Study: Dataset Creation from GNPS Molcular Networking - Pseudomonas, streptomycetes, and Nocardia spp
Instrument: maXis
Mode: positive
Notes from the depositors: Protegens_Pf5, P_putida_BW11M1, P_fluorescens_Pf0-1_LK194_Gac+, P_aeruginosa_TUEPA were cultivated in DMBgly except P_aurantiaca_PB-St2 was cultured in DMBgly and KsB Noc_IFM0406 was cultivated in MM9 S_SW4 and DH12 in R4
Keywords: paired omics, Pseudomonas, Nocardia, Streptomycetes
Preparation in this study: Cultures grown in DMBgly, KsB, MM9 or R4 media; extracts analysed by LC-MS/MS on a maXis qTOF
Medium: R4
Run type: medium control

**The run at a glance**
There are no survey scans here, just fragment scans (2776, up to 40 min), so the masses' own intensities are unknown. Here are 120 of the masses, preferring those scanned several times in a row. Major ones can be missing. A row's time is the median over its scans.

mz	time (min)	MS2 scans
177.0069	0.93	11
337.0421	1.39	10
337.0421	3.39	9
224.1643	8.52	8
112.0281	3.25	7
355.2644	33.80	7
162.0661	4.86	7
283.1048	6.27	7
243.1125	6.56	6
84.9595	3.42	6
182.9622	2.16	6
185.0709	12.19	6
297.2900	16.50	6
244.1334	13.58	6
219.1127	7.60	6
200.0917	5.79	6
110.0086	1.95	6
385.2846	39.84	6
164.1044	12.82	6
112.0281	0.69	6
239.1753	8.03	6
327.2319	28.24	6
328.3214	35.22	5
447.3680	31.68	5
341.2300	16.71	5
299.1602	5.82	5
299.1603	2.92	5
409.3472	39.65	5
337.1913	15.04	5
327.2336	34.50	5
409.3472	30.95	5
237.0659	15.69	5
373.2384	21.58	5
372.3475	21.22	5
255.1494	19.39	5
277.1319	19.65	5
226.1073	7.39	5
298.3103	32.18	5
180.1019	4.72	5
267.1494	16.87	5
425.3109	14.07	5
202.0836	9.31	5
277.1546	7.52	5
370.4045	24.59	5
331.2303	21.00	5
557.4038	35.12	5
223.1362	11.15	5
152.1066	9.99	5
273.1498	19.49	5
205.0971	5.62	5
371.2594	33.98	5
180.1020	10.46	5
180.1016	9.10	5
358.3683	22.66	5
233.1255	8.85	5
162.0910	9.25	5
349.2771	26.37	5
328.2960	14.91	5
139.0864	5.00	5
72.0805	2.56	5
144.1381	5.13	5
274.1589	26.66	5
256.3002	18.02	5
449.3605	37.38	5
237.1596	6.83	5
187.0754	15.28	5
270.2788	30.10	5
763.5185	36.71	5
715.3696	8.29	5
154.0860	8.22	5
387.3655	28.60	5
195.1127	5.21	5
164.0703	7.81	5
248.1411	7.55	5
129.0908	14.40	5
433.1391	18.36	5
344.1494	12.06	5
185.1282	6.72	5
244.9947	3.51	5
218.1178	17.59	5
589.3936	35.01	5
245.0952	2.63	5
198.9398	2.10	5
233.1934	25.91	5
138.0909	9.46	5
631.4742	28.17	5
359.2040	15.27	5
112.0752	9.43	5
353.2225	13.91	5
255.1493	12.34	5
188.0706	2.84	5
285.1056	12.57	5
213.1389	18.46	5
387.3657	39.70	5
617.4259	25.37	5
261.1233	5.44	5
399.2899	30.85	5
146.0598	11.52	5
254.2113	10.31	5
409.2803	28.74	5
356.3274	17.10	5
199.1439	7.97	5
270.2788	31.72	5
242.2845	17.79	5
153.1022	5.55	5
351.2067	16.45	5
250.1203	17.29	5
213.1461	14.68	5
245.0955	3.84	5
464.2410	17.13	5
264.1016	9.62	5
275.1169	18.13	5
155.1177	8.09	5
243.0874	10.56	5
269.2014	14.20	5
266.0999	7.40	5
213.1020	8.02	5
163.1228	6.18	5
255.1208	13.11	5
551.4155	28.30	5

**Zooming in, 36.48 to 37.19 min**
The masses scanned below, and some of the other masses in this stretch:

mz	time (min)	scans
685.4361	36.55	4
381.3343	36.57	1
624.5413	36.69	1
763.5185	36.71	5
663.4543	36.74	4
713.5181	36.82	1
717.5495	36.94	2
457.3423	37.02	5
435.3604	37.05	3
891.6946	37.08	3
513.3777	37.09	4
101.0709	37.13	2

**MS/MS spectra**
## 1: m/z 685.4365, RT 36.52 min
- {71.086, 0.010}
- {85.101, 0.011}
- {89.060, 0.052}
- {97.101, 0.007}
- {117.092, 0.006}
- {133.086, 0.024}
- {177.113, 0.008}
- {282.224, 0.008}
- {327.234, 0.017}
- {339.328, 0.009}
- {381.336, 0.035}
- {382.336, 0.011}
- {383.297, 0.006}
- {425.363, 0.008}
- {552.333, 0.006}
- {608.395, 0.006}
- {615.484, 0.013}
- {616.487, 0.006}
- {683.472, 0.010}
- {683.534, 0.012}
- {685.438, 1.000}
Fragments with one fitting formula: 117.092 C6H13O2+, 97.101 C7H13+, 89.060 C4H9O2+, 85.101 C6H13+, 71.086 C5H11+. Often a marker: 89.060 (polyethylene glycol unit); isomers are possible. Formula: undetermined. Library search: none.

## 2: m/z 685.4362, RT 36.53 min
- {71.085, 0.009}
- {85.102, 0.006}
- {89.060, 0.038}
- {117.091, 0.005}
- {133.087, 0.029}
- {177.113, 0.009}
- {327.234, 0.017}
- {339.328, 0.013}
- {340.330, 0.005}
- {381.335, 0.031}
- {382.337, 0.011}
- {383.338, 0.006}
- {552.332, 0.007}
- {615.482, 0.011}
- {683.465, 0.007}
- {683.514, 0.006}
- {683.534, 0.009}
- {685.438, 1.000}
Fragments with one fitting formula: 133.087 C6H13O3+, 89.060 C4H9O2+, 85.102 C6H13+, 71.085 C5H11+. Often a marker: 133.087 (polyethylene glycol unit), 89.060 (polyethylene glycol unit); isomers are possible. Formula: undetermined. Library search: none.

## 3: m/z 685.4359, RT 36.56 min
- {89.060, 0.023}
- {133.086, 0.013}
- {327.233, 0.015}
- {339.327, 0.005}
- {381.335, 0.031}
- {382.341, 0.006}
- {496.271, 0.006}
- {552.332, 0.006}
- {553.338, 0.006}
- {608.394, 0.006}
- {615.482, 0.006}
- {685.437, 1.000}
Tentative composition C42H63NaO4P+. Another ion of the same compound would help confirm this.

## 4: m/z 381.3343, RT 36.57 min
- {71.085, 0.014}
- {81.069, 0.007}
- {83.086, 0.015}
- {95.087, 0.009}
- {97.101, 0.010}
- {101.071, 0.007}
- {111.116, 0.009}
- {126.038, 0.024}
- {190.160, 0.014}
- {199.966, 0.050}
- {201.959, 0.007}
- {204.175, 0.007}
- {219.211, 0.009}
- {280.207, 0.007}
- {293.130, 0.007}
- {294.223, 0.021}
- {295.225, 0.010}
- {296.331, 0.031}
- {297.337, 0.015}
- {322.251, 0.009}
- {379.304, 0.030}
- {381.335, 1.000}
Fragments with one fitting formula: 101.071 C4H9N2O+, 97.101 C7H13+, 83.086 C6H11+, 81.069 C6H9+, 71.085 C5H11+. Formula: undetermined. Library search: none.

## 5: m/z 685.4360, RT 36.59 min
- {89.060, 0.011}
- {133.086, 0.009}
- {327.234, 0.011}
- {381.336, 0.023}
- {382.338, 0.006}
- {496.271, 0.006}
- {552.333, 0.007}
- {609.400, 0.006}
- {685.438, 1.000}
Tentative composition C42H63NaO4P+. Another ion of the same compound would help confirm this.

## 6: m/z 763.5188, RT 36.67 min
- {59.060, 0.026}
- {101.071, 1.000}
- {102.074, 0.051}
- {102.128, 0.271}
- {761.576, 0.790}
Fragments with one fitting formula: 102.128 C6H16N+, 101.071 C4H9N2O+. Formula: undetermined. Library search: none.

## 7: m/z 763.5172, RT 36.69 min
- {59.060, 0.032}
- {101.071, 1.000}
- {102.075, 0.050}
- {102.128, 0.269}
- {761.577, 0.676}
Fragments with one fitting formula: 102.128 C6H16N+, 101.071 C4H9N2O+. Formula: undetermined. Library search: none.

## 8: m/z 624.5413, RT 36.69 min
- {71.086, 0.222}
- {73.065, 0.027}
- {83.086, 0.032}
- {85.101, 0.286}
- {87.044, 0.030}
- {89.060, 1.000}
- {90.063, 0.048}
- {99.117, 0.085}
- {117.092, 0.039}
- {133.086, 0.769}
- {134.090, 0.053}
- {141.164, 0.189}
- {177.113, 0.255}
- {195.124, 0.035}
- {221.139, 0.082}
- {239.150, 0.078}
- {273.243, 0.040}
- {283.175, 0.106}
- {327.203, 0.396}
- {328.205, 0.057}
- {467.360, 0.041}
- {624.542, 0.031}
Tentative composition C34H74NO8+. (p = 0.68). Likely class: Organooxygen compounds.
Ranked candidates for C34H70O8 [M+NH4]+:
CCCCCCCCCCOCCOCCOCCOCCOCCOCCOCCOCCCCCCCCCC: 0.30
CC(C)CCCC(C)CCCC(C)CCCC(C)CCOCCOCCOCCOCCOCCOCCOCCO: 0.06
CCCCCCCCCCCCCCCCCCCCOCCOCCOCCOCCOCCOCCOCCO (in silico): 0.06
other: 0.58
Annotated peaks:
m/z 624.542 C34H74NO8+ (precursor)
m/z 467.360 C24H51O8+
m/z 327.203 C14H31O8+
m/z 283.175 C12H27O7+
m/z 273.243 C16H33O3+
m/z 239.150 C10H23O6+
m/z 141.164 C10H21+
m/z 99.117 C7H15+
m/z 85.101 C6H13+
m/z 71.086 C5H11+

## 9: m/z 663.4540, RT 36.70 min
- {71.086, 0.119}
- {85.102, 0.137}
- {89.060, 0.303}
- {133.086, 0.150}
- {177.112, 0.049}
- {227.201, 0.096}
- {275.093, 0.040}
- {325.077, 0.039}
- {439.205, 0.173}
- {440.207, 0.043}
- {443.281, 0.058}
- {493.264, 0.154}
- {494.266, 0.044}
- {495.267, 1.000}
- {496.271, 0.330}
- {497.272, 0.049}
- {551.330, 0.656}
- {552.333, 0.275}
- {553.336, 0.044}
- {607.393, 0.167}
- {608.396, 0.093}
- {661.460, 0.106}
[M+H]+ of C42H63O4P, probably Tris(2,4-di-tert-butylphenyl)phosphate, CC(C)(C)c1ccc(OP(=O)(Oc2ccc(C(C)(C)C)cc2C(C)(C)C)Oc2ccc(C(C)(C)C)cc2C(C)(C)C)c(C(C)(C)C)c1. (p = 0.79). Likely class: Organic phosphoric acids and derivatives.
Ranked candidates for C42H63O4P [M+H]+:
Tris(2,4-di-tert-butylphenyl)phosphate, CC(C)(C)c1ccc(OP(=O)(Oc2ccc(C(C)(C)C)cc2C(C)(C)C)Oc2ccc(C(C)(C)C)cc2C(C)(C)C)c(C(C)(C)C)c1: 0.79
other: 0.21
Annotated peaks:
m/z 607.393 C38H56O4P+ (loss of C4H8)
m/z 551.330 C34H48O4P+
m/z 495.267 C30H40O4P+
m/z 439.205 C26H32O4P+
m/z 85.102 C6H13+
m/z 71.086 C5H11+

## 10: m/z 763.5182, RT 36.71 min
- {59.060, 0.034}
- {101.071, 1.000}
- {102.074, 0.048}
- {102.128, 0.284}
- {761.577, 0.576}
Fragments with one fitting formula: 102.128 C6H16N+, 101.071 C4H9N2O+. Formula: undetermined. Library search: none.

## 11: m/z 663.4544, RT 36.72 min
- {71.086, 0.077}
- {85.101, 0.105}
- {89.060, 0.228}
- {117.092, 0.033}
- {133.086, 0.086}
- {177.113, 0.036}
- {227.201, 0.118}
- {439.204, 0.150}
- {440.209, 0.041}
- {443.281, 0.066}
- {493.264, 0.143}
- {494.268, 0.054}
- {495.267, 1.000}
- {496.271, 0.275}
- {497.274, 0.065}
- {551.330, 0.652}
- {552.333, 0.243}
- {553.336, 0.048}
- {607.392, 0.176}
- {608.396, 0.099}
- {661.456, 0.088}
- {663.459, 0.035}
Level 3: C42H63O4P | [M+H]+ | Tris(2,4-di-tert-butylphenyl)phosphate or isomer | CC(C)(C)c1ccc(OP(=O)(Oc2ccc(C(C)(C)C)cc2C(C)(C)C)Oc2ccc(C(C)(C)C)cc2C(C)(C)C)c(C(C)(C)C)c1. Belongs to Organic acids and derivatives > Organic phosphoric acids and derivatives.
Annotated peaks:
m/z 607.392 C38H56O4P+ (loss of C4H8)
m/z 551.330 C34H48O4P+
m/z 495.267 C30H40O4P+
m/z 439.204 C26H32O4P+

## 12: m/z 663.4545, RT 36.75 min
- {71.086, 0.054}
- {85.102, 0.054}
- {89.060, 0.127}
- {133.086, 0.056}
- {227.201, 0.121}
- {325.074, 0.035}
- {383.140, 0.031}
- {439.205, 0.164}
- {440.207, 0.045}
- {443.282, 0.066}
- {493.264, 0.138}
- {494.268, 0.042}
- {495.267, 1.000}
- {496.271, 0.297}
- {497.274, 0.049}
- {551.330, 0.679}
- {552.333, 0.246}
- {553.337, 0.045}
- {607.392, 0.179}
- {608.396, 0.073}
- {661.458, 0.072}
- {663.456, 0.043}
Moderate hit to Tris(2,4-di-tert-butylphenyl)phosphate, CC(C)(C)c1ccc(OP(=O)(Oc2ccc(C(C)(C)C)cc2C(C)(C)C)Oc2ccc(C(C)(C)C)cc2C(C)(C)C)c(C(C)(C)C)c1; C42H63O4P as [M+H]+. The formula is firmer than the structure. Belongs to Organic phosphoric acids and derivatives.
Annotated peaks:
m/z 663.456 C42H64O4P+ (precursor)
m/z 607.392 C38H56O4P+ (loss of C4H8)
m/z 551.330 C34H48O4P+
m/z 495.267 C30H40O4P+
m/z 439.205 C26H32O4P+
m/z 383.140 C22H24O4P+

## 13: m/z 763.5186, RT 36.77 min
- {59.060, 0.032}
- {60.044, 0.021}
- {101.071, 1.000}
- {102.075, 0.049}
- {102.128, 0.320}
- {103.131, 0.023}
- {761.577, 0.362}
Fragments with one fitting formula: 102.128 C6H16N+, 101.071 C4H9N2O+. Formula: undetermined. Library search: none.

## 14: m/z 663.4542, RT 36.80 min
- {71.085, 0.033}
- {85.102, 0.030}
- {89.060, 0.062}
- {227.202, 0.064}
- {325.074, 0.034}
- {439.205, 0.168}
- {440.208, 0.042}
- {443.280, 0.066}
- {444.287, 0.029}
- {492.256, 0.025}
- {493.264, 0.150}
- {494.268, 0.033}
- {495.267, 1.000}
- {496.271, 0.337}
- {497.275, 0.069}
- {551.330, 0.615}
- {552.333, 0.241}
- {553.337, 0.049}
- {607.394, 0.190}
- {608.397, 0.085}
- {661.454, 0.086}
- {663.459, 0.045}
[M+H]+ of C42H63O4P, probably Tris(2,4-di-tert-butylphenyl)phosphate, CC(C)(C)c1ccc(OP(=O)(Oc2ccc(C(C)(C)C)cc2C(C)(C)C)Oc2ccc(C(C)(C)C)cc2C(C)(C)C)c(C(C)(C)C)c1. (p = 0.82). Likely class: Organic phosphoric acids and derivatives.
Ranked candidates for C42H63O4P [M+H]+:
Tris(2,4-di-tert-butylphenyl)phosphate, CC(C)(C)c1ccc(OP(=O)(Oc2ccc(C(C)(C)C)cc2C(C)(C)C)Oc2ccc(C(C)(C)C)cc2C(C)(C)C)c(C(C)(C)C)c1: 0.82
other: 0.18
Annotated peaks:
m/z 607.394 C38H56O4P+ (loss of C4H8)
m/z 551.330 C34H48O4P+
m/z 495.267 C30H40O4P+
m/z 439.205 C26H32O4P+

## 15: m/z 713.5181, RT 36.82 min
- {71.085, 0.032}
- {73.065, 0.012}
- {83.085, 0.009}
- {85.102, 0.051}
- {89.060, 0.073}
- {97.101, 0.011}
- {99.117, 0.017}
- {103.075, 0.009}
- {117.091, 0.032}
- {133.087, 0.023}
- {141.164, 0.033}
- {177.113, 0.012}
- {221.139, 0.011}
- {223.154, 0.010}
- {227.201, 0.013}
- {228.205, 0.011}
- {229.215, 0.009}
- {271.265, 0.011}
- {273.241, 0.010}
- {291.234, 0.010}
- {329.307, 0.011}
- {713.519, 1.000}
Fragments with one fitting formula: 141.164 C10H21+, 133.087 C6H13O3+, 99.117 C7H15+, 97.101 C7H13+, 89.060 C4H9O2+, 85.102 C6H13+, 83.085 C6H11+, 71.085 C5H11+. Often a marker: 133.087 (polyethylene glycol unit), 89.060 (polyethylene glycol unit); isomers are possible. Ranked ion formulas (unconfirmed): C40H73O10+ 0.41. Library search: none.

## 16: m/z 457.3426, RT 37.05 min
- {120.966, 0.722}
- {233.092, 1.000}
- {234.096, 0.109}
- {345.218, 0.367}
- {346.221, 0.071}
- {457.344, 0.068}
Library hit: Tris(2-ethylhexyl)phosphate; C24H51O4P; [M+Na]+; CCCCC(CC)COP(=O)(OCC(CC)CCCC)OCC(CC)CCCC.
Annotated peaks:
m/z 457.344 C24H51NaO4P+ (precursor)
m/z 345.218 C16H35NaO4P+
m/z 233.092 C8H19NaO4P+

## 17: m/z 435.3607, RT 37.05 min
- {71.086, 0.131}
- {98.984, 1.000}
Appears at about the same time as scan 16, and the two masses fit one molecule, C24H51O4P, as [M+Na]+ there and [M+H]+ here. [M+H]+ of C24H51O4P; best candidate, uncertain: Tris(2-ethylhexyl)phosphate, CCCCC(CC)COP(=O)(OCC(CC)CCCC)OCC(CC)CCCC. (p = 0.60). Likely class: Organic phosphoric acids and derivatives.
Ranked candidates for C24H51O4P [M+H]+:
Tris(2-ethylhexyl)phosphate, CCCCC(CC)COP(=O)(OCC(CC)CCCC)OCC(CC)CCCC: 0.60
didodecyl hydrogen phosphate, CCCCCCCCCCCCOP(=O)(O)OCCCCCCCCCCCC: 0.05
trioctyl phosphate, CCCCCCCCOP(=O)(OCCCCCCCC)OCCCCCCCC: 0.04
2-ethylhexyl dioctyl phosphate, CCCCCCCCOP(=O)(OCCCCCCCC)OCC(CC)CCCC: 0.03
other: 0.28
Annotated peaks:
m/z 98.984 H4O4P+
m/z 71.086 C5H11+

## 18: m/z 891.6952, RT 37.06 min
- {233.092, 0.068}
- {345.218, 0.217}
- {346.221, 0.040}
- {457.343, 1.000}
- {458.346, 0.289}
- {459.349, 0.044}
Appears at about the same time as scan 16, and together they fit one molecule, C24H51O4P, as [M+Na]+ there and [2M+Na]+ here. The ion is then C48H102NaO8P2+.
Annotated peaks:
m/z 233.092 C8H19NaO4P+

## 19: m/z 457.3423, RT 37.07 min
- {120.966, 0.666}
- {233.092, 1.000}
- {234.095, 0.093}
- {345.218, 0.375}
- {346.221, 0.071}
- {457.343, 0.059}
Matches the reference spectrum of Tris(2-ethylhexyl)phosphate. Formula C24H51O4P, ion [M+Na]+, structure CCCCC(CC)COP(=O)(OCC(CC)CCCC)OCC(CC)CCCC.
Annotated peaks:
m/z 457.343 C24H51NaO4P+ (precursor)
m/z 345.218 C16H35NaO4P+
m/z 233.092 C8H19NaO4P+

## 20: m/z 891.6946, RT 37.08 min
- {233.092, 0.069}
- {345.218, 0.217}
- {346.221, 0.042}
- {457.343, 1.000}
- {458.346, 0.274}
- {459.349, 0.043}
Appears at about the same time as scan 16, and together they fit one molecule, C24H51O4P, as [M+Na]+ there and [2M+Na]+ here. The ion is then C48H102NaO8P2+.
Annotated peaks:
m/z 233.092 C8H19NaO4P+

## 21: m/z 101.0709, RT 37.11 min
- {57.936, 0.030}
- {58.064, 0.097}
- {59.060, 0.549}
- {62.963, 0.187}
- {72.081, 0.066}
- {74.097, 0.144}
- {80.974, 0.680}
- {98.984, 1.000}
Likely formula C4H8N2O ([M+H]+, ion C4H9N2O+). Much of the strong signal is not assigned to this ion.

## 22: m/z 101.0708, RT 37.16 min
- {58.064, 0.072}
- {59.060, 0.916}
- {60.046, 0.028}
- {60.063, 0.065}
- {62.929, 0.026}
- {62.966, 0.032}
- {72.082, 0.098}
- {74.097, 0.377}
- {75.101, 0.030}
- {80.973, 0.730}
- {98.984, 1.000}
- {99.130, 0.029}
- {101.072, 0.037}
Ion formula C4H9N2O+; adduct and structure open. This scan alone may not settle the call. Much of the strong signal is not assigned to this ion.

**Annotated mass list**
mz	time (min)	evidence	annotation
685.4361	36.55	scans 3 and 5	tentatively C42H63NaO4P+
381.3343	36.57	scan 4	unknown
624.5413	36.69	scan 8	tentatively C34H74NO8+
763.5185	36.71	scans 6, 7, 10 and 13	unknown
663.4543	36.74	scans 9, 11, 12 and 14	likely Tris(2,4-di-tert-butylphenyl)phosphate, C42H63O4P [M+H]+, usually a lab contaminant
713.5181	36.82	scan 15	unknown
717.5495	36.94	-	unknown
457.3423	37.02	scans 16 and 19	putatively Tris(2-ethylhexyl)phosphate, C24H51O4P [M+Na]+, usually a lab contaminant
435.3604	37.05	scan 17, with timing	probably [M+H]+ of the molecule that gives 457.3423 (putatively Tris(2-ethylhexyl)phosphate), usually a lab contaminant
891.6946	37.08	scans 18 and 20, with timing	probably [2M+Na]+ of the molecule that gives 457.3423 (putatively Tris(2-ethylhexyl)phosphate), usually a lab contaminant
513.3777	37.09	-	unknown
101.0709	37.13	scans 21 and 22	probably C4H8N2O [M+H]+ (the spectrum may be mixed)

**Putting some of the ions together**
- At 37.02 min, 3 masses probably come from one molecule, putatively Tris(2-ethylhexyl)phosphate (C24H51O4P), usually a lab contaminant: 457.3423 [M+Na]+, 435.3604 [M+H]+ and 891.6946 [2M+Na]+.